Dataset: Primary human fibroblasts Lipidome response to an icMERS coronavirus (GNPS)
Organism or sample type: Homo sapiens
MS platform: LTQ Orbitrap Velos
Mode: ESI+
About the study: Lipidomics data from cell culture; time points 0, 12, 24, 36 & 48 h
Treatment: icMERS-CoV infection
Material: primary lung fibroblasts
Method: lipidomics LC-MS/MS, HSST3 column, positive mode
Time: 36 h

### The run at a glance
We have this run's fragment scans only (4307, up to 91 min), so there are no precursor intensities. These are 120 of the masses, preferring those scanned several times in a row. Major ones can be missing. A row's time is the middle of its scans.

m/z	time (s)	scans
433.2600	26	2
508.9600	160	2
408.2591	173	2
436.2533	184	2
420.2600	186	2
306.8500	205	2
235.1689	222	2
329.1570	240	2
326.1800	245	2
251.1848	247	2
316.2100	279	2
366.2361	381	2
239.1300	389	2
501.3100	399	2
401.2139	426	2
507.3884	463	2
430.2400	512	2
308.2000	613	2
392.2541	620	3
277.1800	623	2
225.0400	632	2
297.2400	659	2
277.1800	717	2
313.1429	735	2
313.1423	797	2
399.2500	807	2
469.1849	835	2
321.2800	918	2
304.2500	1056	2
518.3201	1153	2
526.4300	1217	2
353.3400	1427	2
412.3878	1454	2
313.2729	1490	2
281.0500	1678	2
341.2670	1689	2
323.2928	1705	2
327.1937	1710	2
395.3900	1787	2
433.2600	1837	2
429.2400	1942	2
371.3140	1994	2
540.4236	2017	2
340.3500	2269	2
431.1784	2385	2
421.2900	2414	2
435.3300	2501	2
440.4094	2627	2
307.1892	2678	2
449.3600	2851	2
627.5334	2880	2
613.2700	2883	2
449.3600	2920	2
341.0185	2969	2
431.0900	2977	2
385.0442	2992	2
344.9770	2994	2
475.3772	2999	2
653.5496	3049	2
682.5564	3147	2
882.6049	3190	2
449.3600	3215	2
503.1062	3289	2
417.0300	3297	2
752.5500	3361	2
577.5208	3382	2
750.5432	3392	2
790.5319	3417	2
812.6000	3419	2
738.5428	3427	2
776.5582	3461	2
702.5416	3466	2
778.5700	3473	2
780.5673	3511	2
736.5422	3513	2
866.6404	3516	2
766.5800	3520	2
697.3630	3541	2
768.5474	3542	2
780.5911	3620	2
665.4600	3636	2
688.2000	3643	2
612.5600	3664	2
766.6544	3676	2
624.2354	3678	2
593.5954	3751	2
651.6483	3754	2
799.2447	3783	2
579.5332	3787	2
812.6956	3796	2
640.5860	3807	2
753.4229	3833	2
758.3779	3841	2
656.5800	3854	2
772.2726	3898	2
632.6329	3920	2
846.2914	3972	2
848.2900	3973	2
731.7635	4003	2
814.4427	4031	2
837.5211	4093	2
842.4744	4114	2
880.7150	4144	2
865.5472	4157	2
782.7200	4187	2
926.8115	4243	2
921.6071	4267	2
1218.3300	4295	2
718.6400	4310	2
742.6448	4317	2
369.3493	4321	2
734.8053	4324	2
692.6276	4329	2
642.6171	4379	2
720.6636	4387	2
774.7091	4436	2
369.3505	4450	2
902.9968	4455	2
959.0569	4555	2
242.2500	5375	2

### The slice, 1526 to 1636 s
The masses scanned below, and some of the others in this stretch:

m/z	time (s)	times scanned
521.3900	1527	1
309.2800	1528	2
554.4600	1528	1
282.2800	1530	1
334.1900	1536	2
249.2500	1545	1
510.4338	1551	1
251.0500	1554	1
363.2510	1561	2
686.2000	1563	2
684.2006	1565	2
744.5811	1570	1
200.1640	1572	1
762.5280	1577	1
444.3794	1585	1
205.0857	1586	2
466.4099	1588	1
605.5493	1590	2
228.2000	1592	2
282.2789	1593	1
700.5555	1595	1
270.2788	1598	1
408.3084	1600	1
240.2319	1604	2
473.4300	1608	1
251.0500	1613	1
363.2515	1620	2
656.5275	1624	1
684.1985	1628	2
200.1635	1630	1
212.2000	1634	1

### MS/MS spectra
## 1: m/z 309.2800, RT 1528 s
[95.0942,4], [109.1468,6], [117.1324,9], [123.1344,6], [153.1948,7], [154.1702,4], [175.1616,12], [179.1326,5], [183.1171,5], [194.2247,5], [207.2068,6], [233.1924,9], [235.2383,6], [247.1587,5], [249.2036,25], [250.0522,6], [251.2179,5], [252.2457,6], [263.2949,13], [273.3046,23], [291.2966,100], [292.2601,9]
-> Tentative composition C20H37O2+. A better scan would help confirm this. Some main peaks are unassigned, so the spectrum may be mixed.

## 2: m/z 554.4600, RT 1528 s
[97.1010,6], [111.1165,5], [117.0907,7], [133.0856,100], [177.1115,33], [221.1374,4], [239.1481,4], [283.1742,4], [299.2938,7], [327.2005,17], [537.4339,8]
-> [M+NH4]+ of C29H60O8; a weak lead is CCCCCCCCCCCCCCCOCCOCCOCCOCCOCCOCCOCCO or something close to it. (p = 0.53).
Peak assignments: 97.1010 = C7H13+; 111.1165 = C8H15+; 117.0907 = C6H13O2+; 239.1481 = C10H23O6+; 283.1742 = C12H27O7+; 299.2938 = C19H39O2+; 327.2005 = C14H31O8+; 537.4339 = C29H61O8+ (NH3 lost)

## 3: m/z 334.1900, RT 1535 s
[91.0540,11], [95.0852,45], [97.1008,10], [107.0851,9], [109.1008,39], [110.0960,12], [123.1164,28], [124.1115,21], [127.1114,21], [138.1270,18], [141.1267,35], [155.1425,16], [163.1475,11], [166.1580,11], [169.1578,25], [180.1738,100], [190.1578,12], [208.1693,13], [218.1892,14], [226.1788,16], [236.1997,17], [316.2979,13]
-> Ranked ion formulas (unconfirmed): C21H24N3O+ 0.32; C19H29NO2P+ 0.14. Low-mass fragments fit 163.1475 C12H19+, 123.1164 C9H15+, 110.0960 C7H12N+, 109.1008 C8H13+, 107.0851 C8H11+, 97.1008 C7H13+, 95.0852 C7H11+, 91.0540 C7H7+.

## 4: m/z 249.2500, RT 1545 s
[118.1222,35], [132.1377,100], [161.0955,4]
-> No annotation.

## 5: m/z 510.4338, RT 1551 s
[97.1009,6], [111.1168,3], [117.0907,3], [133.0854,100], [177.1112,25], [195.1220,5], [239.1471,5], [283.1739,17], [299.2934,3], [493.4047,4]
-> Likely formula C27H56O7 ([M+NH4]+, ion C27H60NO7+). (p = 1.00). Class: Organooxygen compounds.
Peak assignments: 97.1009 = C7H13+; 195.1220 = C8H19O5+; 239.1471 = C10H23O6+; 283.1739 = C12H27O7+
Chance of each structure for C27H56O7 [M+NH4]+: CCCCCCCCCCCCCCCOCCOCCOCCOCCOCCOCCO, p=0.45; not listed, p=0.55

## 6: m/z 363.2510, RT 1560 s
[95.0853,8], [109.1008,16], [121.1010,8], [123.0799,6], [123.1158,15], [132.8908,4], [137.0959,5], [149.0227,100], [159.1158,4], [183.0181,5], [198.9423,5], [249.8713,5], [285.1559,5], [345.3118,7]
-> Likely formula C22H34O4 ([M+H]+, ion C22H35O4+). (p = 0.95).
Peak assignments: 95.0853 = C7H11+; 109.1008 = C8H13+; 121.1010 = C9H13+; 123.0799 = C8H11O+; 123.1158 = C9H15+; 137.0959 = C9H13O+; 149.0227 = C8H5O3+; 159.1158 = C12H15+

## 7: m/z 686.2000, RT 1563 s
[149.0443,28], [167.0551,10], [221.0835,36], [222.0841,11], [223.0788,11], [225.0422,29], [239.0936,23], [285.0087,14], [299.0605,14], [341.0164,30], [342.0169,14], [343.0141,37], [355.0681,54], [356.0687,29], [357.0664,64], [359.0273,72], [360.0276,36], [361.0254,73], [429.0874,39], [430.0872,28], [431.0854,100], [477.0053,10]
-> Reads as siloxane background ion. (p = 0.95)

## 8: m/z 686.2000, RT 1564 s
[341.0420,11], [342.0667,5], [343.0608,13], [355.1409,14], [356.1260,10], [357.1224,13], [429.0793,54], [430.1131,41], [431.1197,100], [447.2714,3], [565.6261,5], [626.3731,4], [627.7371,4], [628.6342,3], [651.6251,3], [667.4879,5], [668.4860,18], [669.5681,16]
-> Reads as siloxane background ion. A better scan would help confirm this. (p = 0.93)

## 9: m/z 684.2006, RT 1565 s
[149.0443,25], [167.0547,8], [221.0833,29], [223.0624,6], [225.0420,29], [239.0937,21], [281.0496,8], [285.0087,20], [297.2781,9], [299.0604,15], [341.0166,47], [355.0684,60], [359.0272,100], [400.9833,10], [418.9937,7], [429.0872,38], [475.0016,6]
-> Reads as siloxane background ion. (p = 0.95)

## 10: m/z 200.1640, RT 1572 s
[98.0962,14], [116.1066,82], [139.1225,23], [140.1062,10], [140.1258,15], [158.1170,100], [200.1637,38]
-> Likely formula C11H21NO2 ([M+H]+, ion C11H22NO2+). (p = 0.74).
Peak assignments: 98.0962 = C6H12N+ (C5H10O2 lost); 116.1066 = C6H14NO+ (C5H8O lost); 140.1062 = C8H14NO+ (C3H8O lost); 158.1170 = C8H16NO2+ (C3H6 lost); 200.1637 = C11H22NO2+ (precursor)

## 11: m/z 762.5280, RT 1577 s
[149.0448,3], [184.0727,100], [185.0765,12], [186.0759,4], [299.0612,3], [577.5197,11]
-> Likely formula C40H76NO10P ([M+H]+, ion C40H77NO10P+). (p = 0.94).
Peak assignments: 184.0727 = C5H15NO4P+; 577.5197 = C37H69O4+ (C3H8NO6P lost)

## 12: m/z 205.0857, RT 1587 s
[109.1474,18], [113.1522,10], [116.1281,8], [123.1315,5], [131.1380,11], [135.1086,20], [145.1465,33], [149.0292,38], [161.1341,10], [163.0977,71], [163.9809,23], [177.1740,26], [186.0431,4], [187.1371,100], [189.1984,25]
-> Tentative composition C12H13O3+. A better scan would help confirm this. Some main peaks are unassigned, so the spectrum may be mixed.

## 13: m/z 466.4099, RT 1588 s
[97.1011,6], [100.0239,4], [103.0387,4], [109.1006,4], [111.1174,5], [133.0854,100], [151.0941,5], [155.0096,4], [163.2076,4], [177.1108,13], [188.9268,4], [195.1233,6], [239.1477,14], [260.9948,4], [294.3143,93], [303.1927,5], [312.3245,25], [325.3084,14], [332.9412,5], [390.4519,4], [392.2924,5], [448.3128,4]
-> Ranked ion formulas (unconfirmed): C29H53N3Na+ 0.15. Low-mass fragments fit 111.1174 C8H15+, 97.1011 C7H13+.

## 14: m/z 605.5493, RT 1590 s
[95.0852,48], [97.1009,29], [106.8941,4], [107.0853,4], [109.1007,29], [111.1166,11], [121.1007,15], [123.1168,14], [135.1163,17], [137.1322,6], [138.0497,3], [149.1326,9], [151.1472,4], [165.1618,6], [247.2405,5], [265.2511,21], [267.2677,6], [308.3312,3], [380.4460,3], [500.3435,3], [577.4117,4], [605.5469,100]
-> Likely formula C39H74O5 ([M+H-H2O]+, ion C39H73O4+). (p = 0.91).
Peak assignments: 95.0852 = C7H11+; 97.1009 = C7H13+; 107.0853 = C8H11+; 109.1007 = C8H13+; 111.1166 = C8H15+; 121.1007 = C9H13+; 123.1168 = C9H15+; 135.1163 = C10H15+; 137.1322 = C10H17+; 149.1326 = C11H17+; 151.1472 = C11H19+; 247.2405 = C18H31+; 265.2511 = C18H33O+; 267.2677 = C18H35O+; 605.5469 = C39H73O4+ (precursor)

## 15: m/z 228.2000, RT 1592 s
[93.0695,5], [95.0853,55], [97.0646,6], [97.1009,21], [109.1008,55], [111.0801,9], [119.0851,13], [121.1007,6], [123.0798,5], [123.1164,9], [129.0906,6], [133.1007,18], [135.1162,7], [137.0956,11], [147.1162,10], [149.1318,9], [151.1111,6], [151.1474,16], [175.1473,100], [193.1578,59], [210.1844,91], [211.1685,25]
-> Not annotated.

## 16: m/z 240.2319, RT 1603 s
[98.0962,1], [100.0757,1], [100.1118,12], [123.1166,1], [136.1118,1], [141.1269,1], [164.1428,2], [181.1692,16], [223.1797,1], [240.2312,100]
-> Tentative composition C15H30NO+.

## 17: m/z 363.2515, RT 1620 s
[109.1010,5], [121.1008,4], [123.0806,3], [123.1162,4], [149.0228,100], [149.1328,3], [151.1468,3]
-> Likely formula C22H34O4 ([M+H]+, ion C22H35O4+). (p = 0.96).
Peak assignments: 109.1010 = C8H13+; 123.1162 = C9H15+; 149.0228 = C8H5O3+
Chance of each structure for C22H34O4 [M+H]+: Diheptyl phthalate, CCCCCCCOC(=O)c1ccccc1C(=O)OCCCCCCC, p=0.09; 2-tetradecoxycarbonylbenzoic acid, CCCCCCCCCCCCCCOC(=O)c1ccccc1C(=O)O, p=0.05; Diisoheptyl phthalate, CC(C)CCCCOC(=O)c1ccccc1C(=O)OCCCCC(C)C, p=0.04; not listed, p=0.82

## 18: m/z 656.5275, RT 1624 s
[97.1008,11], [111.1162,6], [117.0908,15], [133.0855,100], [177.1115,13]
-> [M+NH4]+ of C34H70O10; a weak lead is CCCCCCCCCCCCCCCCOCCOCCOCCOCCOCCOCCOCCOCCOCCO or something close to it. (p = 0.52).
Peak assignments: 97.1008 = C7H13+; 111.1162 = C8H15+; 117.0908 = C6H13O2+
Chance of each structure for C34H70O10 [M+NH4]+: CCCCCCCCCCCCCCCCOCCOCCOCCOCCOCCOCCOCCOCCOCCO, p=0.36; not listed, p=0.64

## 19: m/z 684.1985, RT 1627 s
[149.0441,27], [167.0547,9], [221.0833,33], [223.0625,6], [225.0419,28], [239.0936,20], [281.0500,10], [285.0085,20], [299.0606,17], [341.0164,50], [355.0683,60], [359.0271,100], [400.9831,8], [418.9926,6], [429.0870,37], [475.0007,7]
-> Reads as siloxane background ion. (p = 0.95)

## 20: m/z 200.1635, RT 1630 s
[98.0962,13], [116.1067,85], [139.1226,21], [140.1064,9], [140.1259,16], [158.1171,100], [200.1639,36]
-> Likely formula C11H21NO2 ([M+H]+, ion C11H22NO2+). (p = 0.74).
Peak assignments: 98.0962 = C6H12N+ (C5H10O2 lost); 116.1067 = C6H14NO+ (C5H8O lost); 140.1064 = C8H14NO+ (C3H8O lost); 158.1171 = C8H16NO2+ (C3H6 lost); 200.1639 = C11H22NO2+ (precursor)

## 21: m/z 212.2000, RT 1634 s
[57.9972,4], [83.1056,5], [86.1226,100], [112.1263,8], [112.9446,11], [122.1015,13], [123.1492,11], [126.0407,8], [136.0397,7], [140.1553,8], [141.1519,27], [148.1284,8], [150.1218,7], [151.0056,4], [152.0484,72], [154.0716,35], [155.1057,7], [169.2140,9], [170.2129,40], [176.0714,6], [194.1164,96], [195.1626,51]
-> Tentative composition C13H26NO+. Some main peaks are unassigned, so the spectrum may be mixed.

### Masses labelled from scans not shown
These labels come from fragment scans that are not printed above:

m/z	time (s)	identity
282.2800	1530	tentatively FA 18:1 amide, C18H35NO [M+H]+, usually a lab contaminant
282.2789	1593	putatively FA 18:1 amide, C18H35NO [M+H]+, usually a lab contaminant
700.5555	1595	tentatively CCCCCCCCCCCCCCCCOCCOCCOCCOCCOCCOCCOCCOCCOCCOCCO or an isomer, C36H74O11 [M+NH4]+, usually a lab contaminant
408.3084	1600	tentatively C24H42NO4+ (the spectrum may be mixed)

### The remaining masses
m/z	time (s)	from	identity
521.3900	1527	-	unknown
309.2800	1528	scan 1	tentatively C20H37O2+ (the spectrum may be mixed)
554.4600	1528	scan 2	tentatively CCCCCCCCCCCCCCCOCCOCCOCCOCCOCCOCCOCCO or an isomer, C29H60O8 [M+NH4]+, usually a lab contaminant
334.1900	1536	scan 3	unknown
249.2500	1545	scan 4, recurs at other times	unknown (perhaps background, or a peak's tail)
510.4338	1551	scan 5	probably C27H56O7 [M+NH4]+
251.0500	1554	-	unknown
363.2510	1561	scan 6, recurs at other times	probably C22H34O4 [M+H]+ (perhaps background, or a peak's tail)
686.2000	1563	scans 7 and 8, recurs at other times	probably a siloxane background ion (perhaps background, or a peak's tail)
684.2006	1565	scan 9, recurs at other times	probably a siloxane background ion (perhaps background, or a peak's tail)
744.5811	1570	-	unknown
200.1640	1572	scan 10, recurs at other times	probably C11H21NO2 [M+H]+ (perhaps background, or a peak's tail)
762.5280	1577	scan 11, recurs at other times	probably C40H76NO10P [M+H]+ (perhaps background, or a peak's tail)
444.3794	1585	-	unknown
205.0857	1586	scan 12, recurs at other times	tentatively C12H13O3+ (the spectrum may be mixed) (perhaps background, or a peak's tail)
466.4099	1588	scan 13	unknown
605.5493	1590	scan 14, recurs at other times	probably C39H74O5 [M+H-H2O]+ (perhaps background, or a peak's tail)
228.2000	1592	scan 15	unknown
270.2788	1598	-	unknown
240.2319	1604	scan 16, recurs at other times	tentatively C15H30NO+ (perhaps background, or a peak's tail)
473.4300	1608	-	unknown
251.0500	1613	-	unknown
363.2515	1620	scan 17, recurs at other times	probably C22H34O4 [M+H]+ (perhaps background, or a peak's tail)
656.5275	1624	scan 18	tentatively CCCCCCCCCCCCCCCCOCCOCCOCCOCCOCCOCCOCCOCCOCCO or an isomer, C34H70O10 [M+NH4]+, usually a lab contaminant
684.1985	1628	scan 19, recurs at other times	probably a siloxane background ion (perhaps background, or a peak's tail)
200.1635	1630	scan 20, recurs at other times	probably C11H21NO2 [M+H]+ (perhaps background, or a peak's tail)
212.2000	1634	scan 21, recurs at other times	tentatively C13H26NO+ (the spectrum may be mixed) (perhaps background, or a peak's tail)